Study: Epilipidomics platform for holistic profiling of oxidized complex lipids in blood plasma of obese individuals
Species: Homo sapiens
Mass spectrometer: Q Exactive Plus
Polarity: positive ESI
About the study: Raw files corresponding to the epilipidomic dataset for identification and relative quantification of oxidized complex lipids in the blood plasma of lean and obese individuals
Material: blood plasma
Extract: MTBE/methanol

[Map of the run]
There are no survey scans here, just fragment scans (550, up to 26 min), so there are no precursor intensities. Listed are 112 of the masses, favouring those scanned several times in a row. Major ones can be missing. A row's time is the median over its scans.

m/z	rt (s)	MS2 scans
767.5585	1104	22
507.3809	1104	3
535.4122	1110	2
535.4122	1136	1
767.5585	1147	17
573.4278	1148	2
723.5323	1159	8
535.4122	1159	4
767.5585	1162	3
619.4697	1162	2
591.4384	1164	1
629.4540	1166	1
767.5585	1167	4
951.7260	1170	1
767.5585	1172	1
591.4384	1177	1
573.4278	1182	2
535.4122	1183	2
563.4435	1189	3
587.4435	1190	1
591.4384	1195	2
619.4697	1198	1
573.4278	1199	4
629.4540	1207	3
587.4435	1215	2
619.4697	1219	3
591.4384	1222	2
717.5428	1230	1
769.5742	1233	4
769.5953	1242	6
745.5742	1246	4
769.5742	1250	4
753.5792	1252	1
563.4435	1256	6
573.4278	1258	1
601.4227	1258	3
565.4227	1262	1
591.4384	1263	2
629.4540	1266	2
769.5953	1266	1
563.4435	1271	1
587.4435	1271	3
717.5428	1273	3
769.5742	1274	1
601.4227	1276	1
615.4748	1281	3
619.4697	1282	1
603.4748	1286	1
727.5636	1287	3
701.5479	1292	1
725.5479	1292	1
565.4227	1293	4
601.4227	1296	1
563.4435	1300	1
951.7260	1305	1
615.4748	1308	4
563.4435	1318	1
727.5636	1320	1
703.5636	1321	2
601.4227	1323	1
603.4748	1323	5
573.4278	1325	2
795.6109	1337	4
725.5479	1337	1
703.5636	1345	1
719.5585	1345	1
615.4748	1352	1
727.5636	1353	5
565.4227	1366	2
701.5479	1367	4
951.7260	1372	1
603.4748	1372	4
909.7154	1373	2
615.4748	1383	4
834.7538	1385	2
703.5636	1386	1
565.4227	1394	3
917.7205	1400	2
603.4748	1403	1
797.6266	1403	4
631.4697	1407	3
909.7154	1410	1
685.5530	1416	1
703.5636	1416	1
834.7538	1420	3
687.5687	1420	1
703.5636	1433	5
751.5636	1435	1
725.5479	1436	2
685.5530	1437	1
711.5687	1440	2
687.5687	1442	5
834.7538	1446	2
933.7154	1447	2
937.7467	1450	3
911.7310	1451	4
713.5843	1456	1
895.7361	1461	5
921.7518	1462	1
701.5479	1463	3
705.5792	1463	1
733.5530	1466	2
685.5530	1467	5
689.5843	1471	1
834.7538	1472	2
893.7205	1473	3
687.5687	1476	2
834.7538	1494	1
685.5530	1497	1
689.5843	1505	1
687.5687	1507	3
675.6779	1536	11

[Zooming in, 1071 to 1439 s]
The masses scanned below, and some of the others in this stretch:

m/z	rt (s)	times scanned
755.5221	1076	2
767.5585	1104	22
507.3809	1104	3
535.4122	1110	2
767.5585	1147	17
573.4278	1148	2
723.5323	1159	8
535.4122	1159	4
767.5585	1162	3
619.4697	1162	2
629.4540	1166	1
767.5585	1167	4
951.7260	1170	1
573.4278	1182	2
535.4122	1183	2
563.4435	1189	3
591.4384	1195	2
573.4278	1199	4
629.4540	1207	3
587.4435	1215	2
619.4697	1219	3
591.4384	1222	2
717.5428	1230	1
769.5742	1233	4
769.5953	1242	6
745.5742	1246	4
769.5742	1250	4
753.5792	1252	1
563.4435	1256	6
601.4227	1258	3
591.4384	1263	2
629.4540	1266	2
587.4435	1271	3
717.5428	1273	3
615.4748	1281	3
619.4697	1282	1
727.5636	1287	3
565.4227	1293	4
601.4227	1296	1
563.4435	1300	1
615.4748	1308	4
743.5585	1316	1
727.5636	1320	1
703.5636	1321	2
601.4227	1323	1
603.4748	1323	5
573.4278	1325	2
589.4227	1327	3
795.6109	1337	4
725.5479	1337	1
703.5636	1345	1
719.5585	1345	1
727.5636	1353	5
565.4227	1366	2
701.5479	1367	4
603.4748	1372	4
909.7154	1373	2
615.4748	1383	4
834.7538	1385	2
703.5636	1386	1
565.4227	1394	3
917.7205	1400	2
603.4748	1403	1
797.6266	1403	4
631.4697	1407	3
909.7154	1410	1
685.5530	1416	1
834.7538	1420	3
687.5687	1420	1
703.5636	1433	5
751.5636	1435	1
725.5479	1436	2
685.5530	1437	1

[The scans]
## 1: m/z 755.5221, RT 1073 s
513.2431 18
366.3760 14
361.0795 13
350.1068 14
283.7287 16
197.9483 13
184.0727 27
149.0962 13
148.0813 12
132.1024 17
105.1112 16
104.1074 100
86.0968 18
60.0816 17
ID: Fragments with one fitting formula: 149.0962 C10H13O+, 132.1024 C6H14NO2+, 104.1074 C5H14NO+, 86.0968 C5H12N+. Often a marker: 104.1074 (choline); isomers are possible.

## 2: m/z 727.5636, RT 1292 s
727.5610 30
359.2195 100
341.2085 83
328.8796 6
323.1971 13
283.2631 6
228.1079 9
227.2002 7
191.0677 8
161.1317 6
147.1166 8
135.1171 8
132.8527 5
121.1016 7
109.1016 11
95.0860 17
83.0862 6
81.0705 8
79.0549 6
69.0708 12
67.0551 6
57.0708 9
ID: Tentative composition C47H76NaO4+.

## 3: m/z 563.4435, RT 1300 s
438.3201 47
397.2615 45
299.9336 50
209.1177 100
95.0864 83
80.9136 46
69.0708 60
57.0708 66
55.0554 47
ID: C36H60NaO3+; most likely C36H60O3 as [M+Na]+. No structure assigned. Likely class: Steroids and steroid derivatives. This scan alone may not settle the call.
Structure candidates for C36H60O3 [M+Na]+, most likely first: CC(=O)CCCCCCC(=O)OC1CCC2(C)C(=CCC3C2CCC2(C)C(C(C)CCCC(C)C)CCC32)C1, p=12%; CC(C)CCCC(C)C1CCC2C3CC=C4CC(OC(=O)CCCCCCCC=O)CCC4(C)C3CCC12C, p=11%; other, p=77%
Peaks: m/z 209.1177 C12H17O3+; m/z 95.0864 C7H11+; m/z 69.0708 C5H9+; m/z 57.0708 C4H9+; m/z 55.0554 C4H7+

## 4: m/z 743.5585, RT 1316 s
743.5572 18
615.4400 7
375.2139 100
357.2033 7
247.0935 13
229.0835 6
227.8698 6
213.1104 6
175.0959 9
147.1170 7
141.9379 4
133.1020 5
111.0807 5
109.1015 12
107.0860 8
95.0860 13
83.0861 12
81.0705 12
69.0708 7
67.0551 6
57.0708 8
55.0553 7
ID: Fragments with one fitting formula: 147.1170 C11H15+, 133.1020 C10H13+, 111.0807 C7H11O+, 109.1015 C8H13+, 107.0860 C8H11+, 95.0860 C7H11+, 83.0861 C6H11+, 81.0705 C6H9+.

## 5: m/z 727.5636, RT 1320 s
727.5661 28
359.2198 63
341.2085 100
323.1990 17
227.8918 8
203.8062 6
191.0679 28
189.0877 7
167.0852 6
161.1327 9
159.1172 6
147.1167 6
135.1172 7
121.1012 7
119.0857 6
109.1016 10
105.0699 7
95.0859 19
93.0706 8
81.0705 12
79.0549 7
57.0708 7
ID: Tentative composition C47H76NaO4+.
Peaks: m/z 727.5661 precursor; m/z 359.2198 C20H32NaO4+; m/z 323.1990 C20H28NaO2+; m/z 191.0679 C9H12NaO3+; m/z 161.1327 C12H17+; m/z 159.1172 C12H15+; m/z 147.1167 C11H15+; m/z 135.1172 C10H15+; m/z 121.1012 C9H13+; m/z 119.0857 C9H11+; m/z 109.1016 C8H13+; m/z 105.0699 C8H9+; m/z 95.0859 C7H11+; m/z 93.0706 C7H9+; m/z 81.0705 C6H9+; m/z 79.0549 C6H7+; m/z 57.0708 C4H9+

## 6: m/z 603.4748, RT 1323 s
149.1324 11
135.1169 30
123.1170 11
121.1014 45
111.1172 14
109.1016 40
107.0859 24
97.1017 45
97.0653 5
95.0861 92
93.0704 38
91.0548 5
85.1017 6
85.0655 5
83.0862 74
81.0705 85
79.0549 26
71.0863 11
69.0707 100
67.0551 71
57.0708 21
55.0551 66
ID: Fragments with one fitting formula: 123.1170 C9H15+, 121.1014 C9H13+, 111.1172 C8H15+, 109.1016 C8H13+, 107.0859 C8H11+, 97.1017 C7H13+, 97.0653 C6H9O+, 95.0861 C7H11+, 93.0704 C7H9+, 85.1017 C6H13+, 85.0655 C5H9O+, 83.0862 C6H11+, 81.0705 C6H9+, 79.0549 C6H7+, 71.0863 C5H11+.

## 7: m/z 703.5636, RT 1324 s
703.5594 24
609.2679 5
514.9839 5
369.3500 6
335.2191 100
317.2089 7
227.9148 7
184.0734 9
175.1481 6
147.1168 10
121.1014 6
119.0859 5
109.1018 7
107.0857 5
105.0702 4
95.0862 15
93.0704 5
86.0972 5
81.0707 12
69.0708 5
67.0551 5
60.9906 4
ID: Tentative composition C45H76NaO4+.

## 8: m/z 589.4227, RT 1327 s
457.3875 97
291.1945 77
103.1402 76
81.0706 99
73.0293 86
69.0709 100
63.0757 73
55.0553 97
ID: A weak lead: PA 29:0, C32H63O8P, [M+H-H2O]+. This scan alone may not settle the call.
Peaks: m/z 81.0706 C6H9+; m/z 73.0293 C3H5O2+; m/z 69.0709 C5H9+; m/z 55.0553 C4H7+

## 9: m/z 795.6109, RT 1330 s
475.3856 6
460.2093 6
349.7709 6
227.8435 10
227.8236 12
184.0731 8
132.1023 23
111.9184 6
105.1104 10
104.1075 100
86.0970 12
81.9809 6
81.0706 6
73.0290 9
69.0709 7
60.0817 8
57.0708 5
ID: Fragments with one fitting formula: 132.1023 C6H14NO2+, 104.1075 C5H14NO+, 86.0970 C5H12N+, 81.0706 C6H9+, 73.0290 C3H5O2+. Often a marker: 104.1075 (choline); isomers are possible.

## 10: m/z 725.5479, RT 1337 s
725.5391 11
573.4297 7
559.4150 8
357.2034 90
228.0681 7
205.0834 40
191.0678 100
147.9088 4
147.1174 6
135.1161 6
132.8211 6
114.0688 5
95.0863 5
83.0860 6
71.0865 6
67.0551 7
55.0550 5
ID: Fragments with one fitting formula: 147.1174 C11H15+, 95.0863 C7H11+, 83.0860 C6H11+.

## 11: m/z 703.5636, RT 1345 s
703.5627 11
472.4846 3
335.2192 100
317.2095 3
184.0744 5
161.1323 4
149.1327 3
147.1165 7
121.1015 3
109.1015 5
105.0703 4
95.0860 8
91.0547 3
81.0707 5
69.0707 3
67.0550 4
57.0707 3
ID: Tentative composition C45H76NaO4+.

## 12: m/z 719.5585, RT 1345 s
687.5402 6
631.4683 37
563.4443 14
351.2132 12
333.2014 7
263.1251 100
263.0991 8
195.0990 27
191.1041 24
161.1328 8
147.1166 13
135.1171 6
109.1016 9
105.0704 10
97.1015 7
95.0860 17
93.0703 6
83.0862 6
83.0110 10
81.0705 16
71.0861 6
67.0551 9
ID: Tentative composition C45H76NaO5+.

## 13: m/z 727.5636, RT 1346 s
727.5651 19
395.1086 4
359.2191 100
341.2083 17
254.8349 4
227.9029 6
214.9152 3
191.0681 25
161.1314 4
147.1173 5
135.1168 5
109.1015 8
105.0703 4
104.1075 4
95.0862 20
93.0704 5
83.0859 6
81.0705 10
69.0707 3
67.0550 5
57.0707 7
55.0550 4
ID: Tentative composition C47H76NaO4+.

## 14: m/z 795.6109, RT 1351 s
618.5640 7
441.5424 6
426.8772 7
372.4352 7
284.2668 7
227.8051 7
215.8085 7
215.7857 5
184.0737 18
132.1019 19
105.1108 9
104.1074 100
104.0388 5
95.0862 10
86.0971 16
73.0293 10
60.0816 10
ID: Fragments with one fitting formula: 104.1074 C5H14NO+, 95.0862 C7H11+, 86.0971 C5H12N+. Often a marker: 104.1074 (choline); isomers are possible.

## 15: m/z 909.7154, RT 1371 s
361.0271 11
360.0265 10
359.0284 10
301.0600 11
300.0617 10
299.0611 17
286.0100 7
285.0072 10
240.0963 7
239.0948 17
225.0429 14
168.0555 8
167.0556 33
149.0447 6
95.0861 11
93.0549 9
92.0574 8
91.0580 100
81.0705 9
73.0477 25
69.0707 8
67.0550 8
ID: Tentative composition C55H98NaO8+. The call may need more than this one scan. Some main peaks are unassigned, so the spectrum may be mixed.

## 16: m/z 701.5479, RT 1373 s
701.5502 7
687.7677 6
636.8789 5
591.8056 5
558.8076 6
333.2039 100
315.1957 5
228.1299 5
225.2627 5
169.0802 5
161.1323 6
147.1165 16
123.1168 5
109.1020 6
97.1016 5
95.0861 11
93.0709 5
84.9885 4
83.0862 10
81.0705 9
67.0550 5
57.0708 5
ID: Tentative composition C45H74NaO4+.

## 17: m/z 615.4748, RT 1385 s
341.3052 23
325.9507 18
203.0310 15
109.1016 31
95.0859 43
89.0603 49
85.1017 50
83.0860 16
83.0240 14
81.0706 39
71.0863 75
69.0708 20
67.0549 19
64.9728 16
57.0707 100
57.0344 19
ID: Fragments with one fitting formula: 109.1016 C8H13+, 95.0859 C7H11+, 89.0603 C4H9O2+, 85.1017 C6H13+, 83.0860 C6H11+, 83.0240 C3H3N2O+, 81.0706 C6H9+, 67.0549 C5H7+. Often a marker: 89.0603 (polyethylene glycol unit); isomers are possible.

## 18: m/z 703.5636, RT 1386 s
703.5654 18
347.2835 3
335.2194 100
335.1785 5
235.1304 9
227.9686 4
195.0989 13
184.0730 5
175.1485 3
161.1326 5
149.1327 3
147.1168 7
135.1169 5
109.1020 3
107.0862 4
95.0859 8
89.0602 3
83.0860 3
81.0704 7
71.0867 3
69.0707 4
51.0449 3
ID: Tentative composition C45H76NaO4+.

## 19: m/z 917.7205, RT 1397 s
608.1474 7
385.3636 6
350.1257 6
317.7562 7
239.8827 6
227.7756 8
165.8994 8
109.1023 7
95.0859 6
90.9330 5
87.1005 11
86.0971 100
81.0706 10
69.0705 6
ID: Fragments with one fitting formula: 95.0859 C7H11+, 86.0971 C5H12N+, 81.0706 C6H9+, 69.0705 C5H9+. Often a marker: 86.0971 (leucine or isoleucine immonium); isomers are possible.

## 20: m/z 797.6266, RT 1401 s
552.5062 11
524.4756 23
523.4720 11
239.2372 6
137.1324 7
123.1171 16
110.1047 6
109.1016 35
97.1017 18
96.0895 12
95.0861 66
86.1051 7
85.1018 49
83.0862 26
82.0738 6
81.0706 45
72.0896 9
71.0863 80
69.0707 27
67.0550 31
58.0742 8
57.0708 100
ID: Fragments with one fitting formula: 123.1171 C9H15+, 109.1016 C8H13+, 97.1017 C7H13+, 95.0861 C7H11+, 85.1018 C6H13+, 83.0862 C6H11+, 81.0706 C6H9+.

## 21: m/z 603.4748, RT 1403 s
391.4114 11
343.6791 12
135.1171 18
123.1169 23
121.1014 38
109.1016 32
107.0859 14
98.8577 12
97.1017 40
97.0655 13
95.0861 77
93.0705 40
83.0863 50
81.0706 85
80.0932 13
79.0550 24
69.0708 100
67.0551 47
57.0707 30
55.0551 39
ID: Fragments with one fitting formula: 135.1171 C10H15+, 123.1169 C9H15+, 121.1014 C9H13+, 109.1016 C8H13+, 107.0859 C8H11+, 97.1017 C7H13+, 97.0655 C6H9O+, 95.0861 C7H11+, 93.0705 C7H9+, 83.0863 C6H11+, 81.0706 C6H9+.

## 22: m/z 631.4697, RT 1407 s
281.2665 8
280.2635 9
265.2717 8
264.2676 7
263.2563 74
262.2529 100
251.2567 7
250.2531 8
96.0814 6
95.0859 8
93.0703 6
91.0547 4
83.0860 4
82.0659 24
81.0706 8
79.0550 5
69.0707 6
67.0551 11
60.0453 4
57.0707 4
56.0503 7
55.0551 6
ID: Fragments with one fitting formula: 96.0814 C6H10N+, 95.0859 C7H11+, 93.0703 C7H9+, 82.0659 C5H8N+, 81.0706 C6H9+, 79.0550 C6H7+.

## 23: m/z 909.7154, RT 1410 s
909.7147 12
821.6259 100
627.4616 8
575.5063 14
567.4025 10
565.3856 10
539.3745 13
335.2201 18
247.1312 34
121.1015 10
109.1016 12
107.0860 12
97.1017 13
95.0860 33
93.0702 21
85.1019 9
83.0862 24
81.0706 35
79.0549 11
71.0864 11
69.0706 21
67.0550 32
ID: Tentative composition C55H98NaO8+.
Peaks: m/z 909.7147 precursor; m/z 627.4616 C37H64NaO6+; m/z 575.5063 C37H67O4+; m/z 539.3745 C32H52NaO5+; m/z 335.2201 C18H32NaO4+; m/z 247.1312 C13H20NaO3+; m/z 121.1015 C9H13+; m/z 109.1016 C8H13+; m/z 107.0860 C8H11+; m/z 97.1017 C7H13+; m/z 95.0860 C7H11+; m/z 93.0702 C7H9+; m/z 85.1019 C6H13+; m/z 83.0862 C6H11+; m/z 81.0706 C6H9+; m/z 79.0549 C6H7+; m/z 71.0864 C5H11+; m/z 69.0706 C5H9+; m/z 67.0550 C5H7+

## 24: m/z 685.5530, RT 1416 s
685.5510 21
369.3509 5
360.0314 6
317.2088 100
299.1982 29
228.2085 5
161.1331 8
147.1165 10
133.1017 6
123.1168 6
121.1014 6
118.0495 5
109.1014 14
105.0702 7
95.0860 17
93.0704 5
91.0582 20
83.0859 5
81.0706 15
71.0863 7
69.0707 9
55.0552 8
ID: Tentative composition C45H74NaO3+.

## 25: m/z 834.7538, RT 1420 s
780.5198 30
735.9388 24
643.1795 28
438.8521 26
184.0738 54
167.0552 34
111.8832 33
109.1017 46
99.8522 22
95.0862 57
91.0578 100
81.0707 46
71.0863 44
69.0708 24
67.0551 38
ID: Fragments with one fitting formula: 109.1017 C8H13+, 95.0862 C7H11+.

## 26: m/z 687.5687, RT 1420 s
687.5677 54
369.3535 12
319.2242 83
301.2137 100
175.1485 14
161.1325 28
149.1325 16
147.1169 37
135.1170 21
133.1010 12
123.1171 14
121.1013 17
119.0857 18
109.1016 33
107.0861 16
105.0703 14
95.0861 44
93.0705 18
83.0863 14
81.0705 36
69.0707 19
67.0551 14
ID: Tentative composition C45H76NaO3+.
Peaks: m/z 687.5677 precursor; m/z 369.3535 C27H45+; m/z 175.1485 C13H19+; m/z 161.1325 C12H17+; m/z 149.1325 C11H17+; m/z 147.1169 C11H15+; m/z 135.1170 C10H15+; m/z 133.1010 C10H13+; m/z 123.1171 C9H15+; m/z 121.1013 C9H13+; m/z 119.0857 C9H11+; m/z 109.1016 C8H13+; m/z 107.0861 C8H11+; m/z 105.0703 C8H9+; m/z 95.0861 C7H11+; m/z 93.0705 C7H9+; m/z 83.0863 C6H11+; m/z 81.0705 C6H9+; m/z 69.0707 C5H9+; m/z 67.0551 C5H7+

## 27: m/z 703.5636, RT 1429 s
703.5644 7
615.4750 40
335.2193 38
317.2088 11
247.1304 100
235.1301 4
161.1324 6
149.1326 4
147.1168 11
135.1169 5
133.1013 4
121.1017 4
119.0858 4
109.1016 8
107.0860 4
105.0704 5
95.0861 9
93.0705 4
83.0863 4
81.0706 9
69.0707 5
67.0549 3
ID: Tentative composition C45H76NaO4+.

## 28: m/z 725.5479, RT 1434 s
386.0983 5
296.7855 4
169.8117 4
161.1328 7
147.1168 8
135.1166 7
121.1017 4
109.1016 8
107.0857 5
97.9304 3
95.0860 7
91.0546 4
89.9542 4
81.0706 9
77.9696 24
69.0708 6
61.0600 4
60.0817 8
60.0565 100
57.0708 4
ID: Fragments with one fitting formula: 161.1328 C12H17+, 109.1016 C8H13+, 95.0860 C7H11+, 81.0706 C6H9+.

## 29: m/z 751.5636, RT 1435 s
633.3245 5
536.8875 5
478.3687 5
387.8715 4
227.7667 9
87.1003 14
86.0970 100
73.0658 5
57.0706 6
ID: Fragments with one fitting formula: 86.0970 C5H12N+, 57.0706 C4H9+. Often a marker: 86.0970 (leucine or isoleucine immonium); isomers are possible.

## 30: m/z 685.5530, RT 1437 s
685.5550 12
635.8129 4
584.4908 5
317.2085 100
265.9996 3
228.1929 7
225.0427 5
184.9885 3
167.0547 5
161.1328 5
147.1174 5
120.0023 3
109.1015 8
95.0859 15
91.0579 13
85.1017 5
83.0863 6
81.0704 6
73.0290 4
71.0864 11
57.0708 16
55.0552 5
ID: Tentative composition C45H74NaO3+.

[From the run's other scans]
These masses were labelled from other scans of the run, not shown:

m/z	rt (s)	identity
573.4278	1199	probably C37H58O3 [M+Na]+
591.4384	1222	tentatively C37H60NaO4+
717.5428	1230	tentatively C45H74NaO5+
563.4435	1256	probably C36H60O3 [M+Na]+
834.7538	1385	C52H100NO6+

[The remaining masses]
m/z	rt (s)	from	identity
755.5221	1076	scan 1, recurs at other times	unknown (perhaps background, or a peak's tail)
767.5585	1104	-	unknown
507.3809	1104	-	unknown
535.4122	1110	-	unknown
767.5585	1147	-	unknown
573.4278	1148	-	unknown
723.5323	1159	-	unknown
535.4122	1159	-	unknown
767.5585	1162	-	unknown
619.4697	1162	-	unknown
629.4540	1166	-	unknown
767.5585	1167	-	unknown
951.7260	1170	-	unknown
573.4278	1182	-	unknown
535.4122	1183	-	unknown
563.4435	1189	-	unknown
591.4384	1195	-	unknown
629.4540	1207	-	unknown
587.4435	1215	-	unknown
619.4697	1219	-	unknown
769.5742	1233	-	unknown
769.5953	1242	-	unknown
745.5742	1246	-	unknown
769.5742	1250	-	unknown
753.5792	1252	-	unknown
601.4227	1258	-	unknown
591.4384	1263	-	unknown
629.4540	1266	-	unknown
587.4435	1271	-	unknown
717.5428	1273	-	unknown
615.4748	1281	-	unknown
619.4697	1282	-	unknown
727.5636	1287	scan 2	tentatively C47H76NaO4+
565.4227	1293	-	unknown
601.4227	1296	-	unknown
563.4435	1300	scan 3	probably C36H60O3 [M+Na]+
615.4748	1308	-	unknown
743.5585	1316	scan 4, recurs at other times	unknown (perhaps background, or a peak's tail)
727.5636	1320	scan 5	tentatively C47H76NaO4+
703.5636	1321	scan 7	tentatively C45H76NaO4+
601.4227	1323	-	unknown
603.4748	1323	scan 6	unknown
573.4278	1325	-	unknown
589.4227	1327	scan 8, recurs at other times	tentatively PA 29:0, C32H63O8P [M+H-H2O]+ (perhaps background, or a peak's tail)
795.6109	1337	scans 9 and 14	unknown
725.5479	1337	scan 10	unknown
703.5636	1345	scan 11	tentatively C45H76NaO4+
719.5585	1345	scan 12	tentatively C45H76NaO5+
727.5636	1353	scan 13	tentatively C47H76NaO4+
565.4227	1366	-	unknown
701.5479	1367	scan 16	tentatively C45H74NaO4+
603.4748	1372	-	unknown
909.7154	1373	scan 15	tentatively C55H98NaO8+ (the spectrum may be mixed)
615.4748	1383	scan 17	unknown
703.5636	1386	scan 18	tentatively C45H76NaO4+
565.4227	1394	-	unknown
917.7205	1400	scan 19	unknown
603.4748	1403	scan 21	unknown
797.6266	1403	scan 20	unknown
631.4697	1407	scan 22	unknown
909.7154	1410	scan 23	tentatively C55H98NaO8+
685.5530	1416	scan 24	tentatively C45H74NaO3+
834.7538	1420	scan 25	unknown
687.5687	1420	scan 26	tentatively C45H76NaO3+
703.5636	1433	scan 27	tentatively C45H76NaO4+
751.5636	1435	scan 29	unknown
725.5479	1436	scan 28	unknown
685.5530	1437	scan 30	tentatively C45H74NaO3+